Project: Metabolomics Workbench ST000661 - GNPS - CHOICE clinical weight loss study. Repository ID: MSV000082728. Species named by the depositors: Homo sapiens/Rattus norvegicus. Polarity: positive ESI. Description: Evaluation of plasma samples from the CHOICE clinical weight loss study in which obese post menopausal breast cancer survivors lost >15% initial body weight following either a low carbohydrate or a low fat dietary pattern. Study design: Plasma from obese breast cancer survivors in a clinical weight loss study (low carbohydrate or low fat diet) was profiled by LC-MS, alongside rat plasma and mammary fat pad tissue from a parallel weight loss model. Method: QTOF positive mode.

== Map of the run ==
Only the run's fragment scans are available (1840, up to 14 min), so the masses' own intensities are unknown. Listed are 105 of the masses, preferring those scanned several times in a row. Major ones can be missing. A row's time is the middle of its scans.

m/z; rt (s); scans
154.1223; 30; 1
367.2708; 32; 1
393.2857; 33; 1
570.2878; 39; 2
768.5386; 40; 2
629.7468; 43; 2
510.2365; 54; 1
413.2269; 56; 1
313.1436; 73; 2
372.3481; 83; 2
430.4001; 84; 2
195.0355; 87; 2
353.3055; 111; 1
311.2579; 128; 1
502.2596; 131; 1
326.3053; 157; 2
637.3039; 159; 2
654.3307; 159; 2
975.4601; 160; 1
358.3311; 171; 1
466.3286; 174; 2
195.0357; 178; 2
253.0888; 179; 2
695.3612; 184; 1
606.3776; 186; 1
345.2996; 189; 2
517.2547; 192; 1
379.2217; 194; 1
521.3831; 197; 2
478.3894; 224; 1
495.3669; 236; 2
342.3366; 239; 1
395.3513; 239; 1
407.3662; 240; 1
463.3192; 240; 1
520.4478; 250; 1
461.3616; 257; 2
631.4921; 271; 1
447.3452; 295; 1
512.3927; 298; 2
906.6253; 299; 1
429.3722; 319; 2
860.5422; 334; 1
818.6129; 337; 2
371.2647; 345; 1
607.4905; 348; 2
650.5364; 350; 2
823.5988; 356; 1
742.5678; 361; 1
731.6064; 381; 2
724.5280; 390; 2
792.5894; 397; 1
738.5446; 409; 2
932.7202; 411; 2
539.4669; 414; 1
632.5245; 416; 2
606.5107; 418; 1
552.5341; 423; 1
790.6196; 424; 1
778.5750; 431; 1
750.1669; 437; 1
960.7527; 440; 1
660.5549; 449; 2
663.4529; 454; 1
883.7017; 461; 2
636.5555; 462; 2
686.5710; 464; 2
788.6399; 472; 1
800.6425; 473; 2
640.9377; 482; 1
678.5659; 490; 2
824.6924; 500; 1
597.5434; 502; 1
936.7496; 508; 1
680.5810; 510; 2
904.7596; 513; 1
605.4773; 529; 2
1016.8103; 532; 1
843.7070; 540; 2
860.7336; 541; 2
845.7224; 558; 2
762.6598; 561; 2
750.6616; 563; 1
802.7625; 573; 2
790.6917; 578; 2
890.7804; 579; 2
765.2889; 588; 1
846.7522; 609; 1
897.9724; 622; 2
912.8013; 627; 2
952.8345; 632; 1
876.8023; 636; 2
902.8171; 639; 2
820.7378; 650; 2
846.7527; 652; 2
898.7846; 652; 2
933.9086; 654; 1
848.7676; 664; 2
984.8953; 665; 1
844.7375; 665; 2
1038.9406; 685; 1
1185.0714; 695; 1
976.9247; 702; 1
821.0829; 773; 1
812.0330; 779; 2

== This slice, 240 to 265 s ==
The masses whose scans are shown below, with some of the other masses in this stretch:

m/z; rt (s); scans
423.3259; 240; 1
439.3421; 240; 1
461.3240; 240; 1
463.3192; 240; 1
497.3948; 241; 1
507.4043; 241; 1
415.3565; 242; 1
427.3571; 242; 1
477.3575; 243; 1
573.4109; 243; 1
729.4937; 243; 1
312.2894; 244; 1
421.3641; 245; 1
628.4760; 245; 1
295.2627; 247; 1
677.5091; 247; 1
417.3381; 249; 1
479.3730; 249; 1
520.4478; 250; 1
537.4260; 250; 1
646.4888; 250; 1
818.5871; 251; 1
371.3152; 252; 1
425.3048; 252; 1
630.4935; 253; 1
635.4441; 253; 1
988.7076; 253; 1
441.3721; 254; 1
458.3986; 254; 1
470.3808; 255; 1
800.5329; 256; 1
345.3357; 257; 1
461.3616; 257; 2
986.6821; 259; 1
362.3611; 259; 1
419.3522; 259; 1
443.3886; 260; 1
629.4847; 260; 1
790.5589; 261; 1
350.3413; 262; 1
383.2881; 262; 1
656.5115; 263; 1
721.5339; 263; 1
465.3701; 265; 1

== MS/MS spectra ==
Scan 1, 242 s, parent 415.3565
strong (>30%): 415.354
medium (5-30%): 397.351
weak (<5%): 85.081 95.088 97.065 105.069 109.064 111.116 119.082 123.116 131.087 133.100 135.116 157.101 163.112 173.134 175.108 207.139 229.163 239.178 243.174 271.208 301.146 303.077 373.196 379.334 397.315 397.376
Small ions: 157.101 C12H13+, 135.116 C10H15+, 111.116 C8H15+, 105.069 C8H9+.

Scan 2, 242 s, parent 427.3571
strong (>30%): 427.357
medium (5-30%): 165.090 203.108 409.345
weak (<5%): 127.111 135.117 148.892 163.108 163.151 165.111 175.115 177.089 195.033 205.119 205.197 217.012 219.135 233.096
Ion C29H47O2+, likely [M+H]+ of C29H46O2; structure open. Likely class: Prenol lipids.
Candidates for C29H46O2 [M+H]+, with the chance of each: CC(C)=CCCC(C)=CCCC(C)CCCC1(C)CCc2c(C)c(O)c(C)c(C)c2O1, p=0.28; Cc1c(C)c2c(c(C)c1O)CCC(C)(CCCC(C)CC=CC(C)C=CCC(C)C)O2, p=0.17; CC(C)=CCCC(C)CCCC(C)=CCCC1(C)CCc2c(C)c(O)c(C)c(C)c2O1 (in silico), p=0.03; other, p=0.52
Fragment ions: m/z 427.357 C29H47O2+ (precursor); m/z 409.345 C29H45O+ (H2O lost); m/z 165.090 C10H13O2+; m/z 135.117 C10H15+; m/z 127.111 C8H15O+

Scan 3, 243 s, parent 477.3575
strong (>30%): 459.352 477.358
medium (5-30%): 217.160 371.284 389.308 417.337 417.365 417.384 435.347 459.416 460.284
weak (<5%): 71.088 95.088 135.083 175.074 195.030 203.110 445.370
Losses from the precursor: C2H2O to 435.347, C2H4O2 to 417.337.

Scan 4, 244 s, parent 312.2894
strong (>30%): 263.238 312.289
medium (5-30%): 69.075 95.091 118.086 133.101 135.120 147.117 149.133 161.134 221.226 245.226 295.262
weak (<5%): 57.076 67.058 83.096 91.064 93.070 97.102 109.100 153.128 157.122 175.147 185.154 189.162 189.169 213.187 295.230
Composition C19H38NO2+; not identified further.
Fragment ions: m/z 312.289 C19H38NO2+ (precursor); m/z 263.238 C18H31O+; m/z 245.226 C18H29+; m/z 221.226 C16H29+ (C3H9NO2 lost); m/z 185.154 C11H21O2+; m/z 157.122 C9H17O2+; m/z 153.128 C10H17O+; m/z 149.133 C11H17+; m/z 147.117 C11H15+; m/z 133.101 C10H13+; m/z 118.086 C5H12NO2+; m/z 97.102 C7H13+; m/z 93.070 C7H9+

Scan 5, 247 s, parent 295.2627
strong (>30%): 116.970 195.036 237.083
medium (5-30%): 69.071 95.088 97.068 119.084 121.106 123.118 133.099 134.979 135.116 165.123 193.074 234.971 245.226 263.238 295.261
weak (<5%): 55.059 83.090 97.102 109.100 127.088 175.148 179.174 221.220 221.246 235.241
Composition C19H35O2+; not identified further. Another ion of the same compound would help confirm this. Some main peaks are unassigned, so the spectrum may be mixed.

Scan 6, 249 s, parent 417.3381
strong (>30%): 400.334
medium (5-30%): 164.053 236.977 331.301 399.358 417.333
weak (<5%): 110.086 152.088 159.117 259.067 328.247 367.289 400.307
Best ion formula, uncertain: C27H45O3+. This scan alone may not settle the call.
Candidates for C27H44O3 [M+H]+, with the chance of each: Secalciferol, C=C1CCC(O)CC1=CC=C1CCCC2(C)C1CCC2C(C)CCC(O)C(C)(C)O, p=0.25; Tacalcitol, C=C1C(=CC=C2CCCC3(C)C2CCC3C(C)CCC(O)C(C)C)CC(O)CC1O, p=0.07; Paricalcitol, CC(C=CC(C)C(C)(C)O)C1CCC2C(=CC=C3CC(O)CC(O)C3)CCCC21C, p=0.04; C=C1CCC(O)CC1=CC=C1CCCC2(C)C1CCC2C(C)CCCC(C)C(O)O, p=0.03; other, p=0.61
Fragment ions: m/z 417.333 C27H45O3+ (precursor); m/z 400.334 C27H44O2+•; m/z 331.301 C23H39O+ (C4H6O2 lost)

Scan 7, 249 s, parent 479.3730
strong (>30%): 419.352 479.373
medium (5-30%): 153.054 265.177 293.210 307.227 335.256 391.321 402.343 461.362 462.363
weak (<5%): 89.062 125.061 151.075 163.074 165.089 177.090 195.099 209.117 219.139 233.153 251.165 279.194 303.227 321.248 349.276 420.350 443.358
Ion C29H51O5+, likely [M+H]+ of C29H50O5; structure open.
Fragment ions: m/z 479.373 C29H51O5+ (precursor); m/z 461.362 C29H49O4+ (H2O lost); m/z 419.352 C27H47O3+ (C2H4O2 lost); m/z 391.321 C25H43O3+ (C4H8O2 lost); m/z 307.227 C19H31O3+; m/z 293.210 C18H29O3+; m/z 251.165 C15H23O3+; m/z 233.153 C15H21O2+; m/z 219.139 C14H19O2+; m/z 209.117 C12H17O3+; m/z 153.054 C8H9O3+; m/z 151.075 C9H11O2+; m/z 125.061 C7H9O2+

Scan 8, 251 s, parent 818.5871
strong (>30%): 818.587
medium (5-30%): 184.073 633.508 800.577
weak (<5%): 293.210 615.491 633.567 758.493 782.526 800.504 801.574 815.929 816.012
Ion C44H85NO10P+, likely [M+H]+ of C44H84NO10P; structure open. Likely class: Glycerophospholipids. This scan alone may not settle the call.
Fragment ions: m/z 818.587 C44H85NO10P+ (precursor); m/z 800.577 C44H83NO9P+ (H2O lost); m/z 633.567 C37H77O7+; m/z 633.508 C39H69O6+; m/z 184.073 C5H15NO4P+

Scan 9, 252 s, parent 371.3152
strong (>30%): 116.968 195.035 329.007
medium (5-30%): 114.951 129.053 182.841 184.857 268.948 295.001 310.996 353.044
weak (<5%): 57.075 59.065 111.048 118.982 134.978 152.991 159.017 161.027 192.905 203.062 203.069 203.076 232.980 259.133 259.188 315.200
Composition C22H43O4+; not identified further. This scan alone may not settle the call. Some main peaks are unassigned, so the spectrum may be mixed.

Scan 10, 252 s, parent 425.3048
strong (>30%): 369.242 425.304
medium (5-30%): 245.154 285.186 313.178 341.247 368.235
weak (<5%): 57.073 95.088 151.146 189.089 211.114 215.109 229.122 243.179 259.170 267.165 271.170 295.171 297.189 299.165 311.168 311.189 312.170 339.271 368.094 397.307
Best ion formula, uncertain: C28H41O3+.
Fragment ions: m/z 425.304 C28H41O3+ (precursor); m/z 369.242 C24H33O3+ (C4H8 lost); m/z 368.235 C24H32O3+•; m/z 341.247 C23H33O2+ (C5H8O lost); m/z 285.186 C19H25O2+; m/z 271.170 C18H23O2+; m/z 245.154 C16H21O2+; m/z 229.122 C15H17O2+

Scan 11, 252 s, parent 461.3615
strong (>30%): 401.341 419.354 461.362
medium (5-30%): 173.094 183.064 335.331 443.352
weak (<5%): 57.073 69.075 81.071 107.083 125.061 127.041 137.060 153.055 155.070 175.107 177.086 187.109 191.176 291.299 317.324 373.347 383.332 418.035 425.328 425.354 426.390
Composition C29H49O4+; not identified further.
Fragment ions: m/z 461.362 C29H49O4+ (precursor); m/z 443.352 C29H47O3+ (H2O lost); m/z 419.354 C27H47O3+ (C2H2O lost); m/z 401.341 C27H45O2+ (C2H4O2 lost); m/z 383.332 C27H43O+ (C2H6O3 lost); m/z 373.347 C26H45O+ (C3H4O3 lost); m/z 335.331 C23H43O+; m/z 183.064 C9H11O4+; m/z 155.070 C8H11O3+; m/z 153.055 C8H9O3+; m/z 137.060 C8H9O2+; m/z 81.071 C6H9+

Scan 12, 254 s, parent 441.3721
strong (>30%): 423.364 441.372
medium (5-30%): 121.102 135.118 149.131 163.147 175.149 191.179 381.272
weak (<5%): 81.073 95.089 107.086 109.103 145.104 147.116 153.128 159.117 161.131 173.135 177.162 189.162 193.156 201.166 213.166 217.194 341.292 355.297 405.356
Composition C30H49O2+; not identified further.
Fragment ions: m/z 441.372 C30H49O2+ (precursor); m/z 423.364 C30H47O+ (H2O lost); m/z 191.179 C14H23+; m/z 175.149 C13H19+; m/z 159.117 C12H15+; m/z 153.128 C10H17O+; m/z 147.116 C11H15+; m/z 135.118 C10H15+; m/z 121.102 C9H13+; m/z 107.086 C8H11+

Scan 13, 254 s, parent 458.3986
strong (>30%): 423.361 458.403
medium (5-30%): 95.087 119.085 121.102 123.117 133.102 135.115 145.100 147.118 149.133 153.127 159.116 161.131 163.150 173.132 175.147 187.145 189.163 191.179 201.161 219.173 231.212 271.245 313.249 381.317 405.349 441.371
Ion C30H52NO2+, likely [M+NH4]+ of C30H48O2; structure open.
Fragment ions: m/z 458.403 C30H52NO2+ (precursor); m/z 423.361 C30H47O+ (H2O + NH3 lost); m/z 381.317 C27H41O+; m/z 231.212 C17H27+; m/z 189.163 C14H21+; m/z 175.147 C13H19+; m/z 173.132 C13H17+; m/z 159.116 C12H15+; m/z 153.127 C10H17O+; m/z 149.133 C11H17+; m/z 147.118 C11H15+; m/z 133.102 C10H13+; m/z 123.117 C9H15+; m/z 121.102 C9H13+; m/z 119.085 C9H11+

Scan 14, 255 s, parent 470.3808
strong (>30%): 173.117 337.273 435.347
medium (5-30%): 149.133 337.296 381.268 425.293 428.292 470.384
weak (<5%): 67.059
Best ion formula, uncertain: C27H52NO5+.
Fragment ions: m/z 470.384 C27H52NO5+ (precursor); m/z 435.347 C27H47O4+ (H2O + NH3 lost); m/z 337.273 C21H37O3+; m/z 173.117 C9H17O3+; m/z 149.133 C11H17+

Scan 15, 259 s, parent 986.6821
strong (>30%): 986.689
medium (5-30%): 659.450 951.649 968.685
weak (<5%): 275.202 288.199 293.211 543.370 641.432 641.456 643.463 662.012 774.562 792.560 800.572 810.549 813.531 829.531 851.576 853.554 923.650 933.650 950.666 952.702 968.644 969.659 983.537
Losses from the precursor: NH3 to 969.659, H2O + NH3 to 951.649, 2 H2O to 950.666.

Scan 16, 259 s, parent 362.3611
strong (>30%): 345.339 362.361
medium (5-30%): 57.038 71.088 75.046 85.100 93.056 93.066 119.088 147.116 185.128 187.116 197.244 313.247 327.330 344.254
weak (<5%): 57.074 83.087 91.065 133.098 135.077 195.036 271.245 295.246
Best ion formula, uncertain: C21H48NO3+. This scan alone may not settle the call.

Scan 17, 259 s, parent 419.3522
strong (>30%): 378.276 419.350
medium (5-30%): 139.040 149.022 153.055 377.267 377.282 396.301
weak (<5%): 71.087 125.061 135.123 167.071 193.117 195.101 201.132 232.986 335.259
Best ion formula, uncertain: C27H47O3+. This scan alone may not settle the call.

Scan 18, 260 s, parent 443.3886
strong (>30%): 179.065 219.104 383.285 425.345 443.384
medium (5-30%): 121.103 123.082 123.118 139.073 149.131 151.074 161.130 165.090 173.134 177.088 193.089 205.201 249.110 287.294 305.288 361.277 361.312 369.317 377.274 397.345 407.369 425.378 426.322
Best ion formula, uncertain: C30H51O2+.

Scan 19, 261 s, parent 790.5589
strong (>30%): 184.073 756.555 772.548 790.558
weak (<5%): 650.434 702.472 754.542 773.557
Best ion formula, uncertain: C42H81NO10P+.
Fragment ions: m/z 790.558 C42H81NO10P+ (precursor); m/z 772.548 C42H79NO9P+ (H2O lost); m/z 754.542 C42H77NO8P+ (2 H2O lost); m/z 702.472 C37H69NO9P+ (C5H12O lost); m/z 184.073 C5H15NO4P+

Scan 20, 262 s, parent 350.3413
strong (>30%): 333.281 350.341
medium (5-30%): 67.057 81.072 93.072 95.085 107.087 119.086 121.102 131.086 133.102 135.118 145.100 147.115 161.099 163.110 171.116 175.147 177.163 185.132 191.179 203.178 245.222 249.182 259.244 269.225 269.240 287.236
Small ions: 135.118 C10H15+, 133.102 C10H13+, 131.086 C10H11+, 121.102 C9H13+, 119.086 C9H11+, 95.085 C7H11+.

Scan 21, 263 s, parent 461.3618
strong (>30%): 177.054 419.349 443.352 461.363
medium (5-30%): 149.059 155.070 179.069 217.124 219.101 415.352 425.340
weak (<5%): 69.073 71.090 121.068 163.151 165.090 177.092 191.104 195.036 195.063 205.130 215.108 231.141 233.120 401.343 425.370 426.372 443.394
Ion C29H49O4+, likely [M+H]+ of C29H48O4; structure open.
Candidates for C29H48O4 [M+H]+, with the chance of each: Cc1c(O)c(C)c(C(=O)O)c2c1CCC(C)(CCCC(C)CCCC(C)CCCC(C)C)O2, p=0.06; Cc1c(C)c2c(c(C(=O)O)c1O)CCC(C)(CCCC(C)CCCC(C)CCCC(C)C)O2, p=0.05; other, p=0.89
Fragment ions: m/z 461.363 C29H49O4+ (precursor); m/z 443.352 C29H47O3+ (H2O lost); m/z 425.340 C29H45O2+ (2 H2O lost); m/z 401.343 C27H45O2+ (C2H4O2 lost); m/z 219.101 C13H15O3+; m/z 217.124 C14H17O2+; m/z 177.054 C10H9O3+; m/z 155.070 C8H11O3+; m/z 149.059 C9H9O2+

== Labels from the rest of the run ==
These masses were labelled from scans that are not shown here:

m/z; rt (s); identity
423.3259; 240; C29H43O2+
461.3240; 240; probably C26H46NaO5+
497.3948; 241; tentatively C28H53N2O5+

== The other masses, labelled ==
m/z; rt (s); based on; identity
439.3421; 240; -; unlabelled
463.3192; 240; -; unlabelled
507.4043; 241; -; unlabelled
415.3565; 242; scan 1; unlabelled
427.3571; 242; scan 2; probably C29H46O2 [M+H]+
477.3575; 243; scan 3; unlabelled
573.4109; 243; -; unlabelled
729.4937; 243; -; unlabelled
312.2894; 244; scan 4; C19H38NO2+
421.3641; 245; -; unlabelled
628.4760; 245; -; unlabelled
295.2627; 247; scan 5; probably C19H35O2+ (the spectrum may be mixed)
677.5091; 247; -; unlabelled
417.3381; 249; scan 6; tentatively C27H45O3+
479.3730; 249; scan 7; probably C29H50O5 [M+H]+
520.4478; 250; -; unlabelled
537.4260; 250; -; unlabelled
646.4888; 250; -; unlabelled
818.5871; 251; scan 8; probably C44H84NO10P [M+H]+
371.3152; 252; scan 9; probably C22H43O4+ (the spectrum may be mixed)
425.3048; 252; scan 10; tentatively C28H41O3+
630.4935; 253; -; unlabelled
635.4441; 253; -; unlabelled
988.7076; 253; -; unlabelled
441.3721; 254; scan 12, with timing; probably [M+H]+ of the molecule that gives 458.3986 (C30H48O2)
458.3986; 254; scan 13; probably C30H48O2 [M+NH4]+
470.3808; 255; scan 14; tentatively C27H52NO5+
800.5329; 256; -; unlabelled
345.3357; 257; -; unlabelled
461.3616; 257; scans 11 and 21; probably C29H48O4 [M+H]+
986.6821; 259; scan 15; unlabelled
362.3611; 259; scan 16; tentatively C21H48NO3+
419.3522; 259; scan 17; tentatively C27H47O3+
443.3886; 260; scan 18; tentatively C30H51O2+
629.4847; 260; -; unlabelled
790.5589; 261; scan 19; tentatively C42H81NO10P+
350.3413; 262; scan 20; unlabelled
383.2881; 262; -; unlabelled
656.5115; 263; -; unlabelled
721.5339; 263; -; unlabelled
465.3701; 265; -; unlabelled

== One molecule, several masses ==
- At 254 s, 2 masses probably come from one molecule, C30H48O2: 458.3986 [M+NH4]+ and 441.3721 [M+H]+.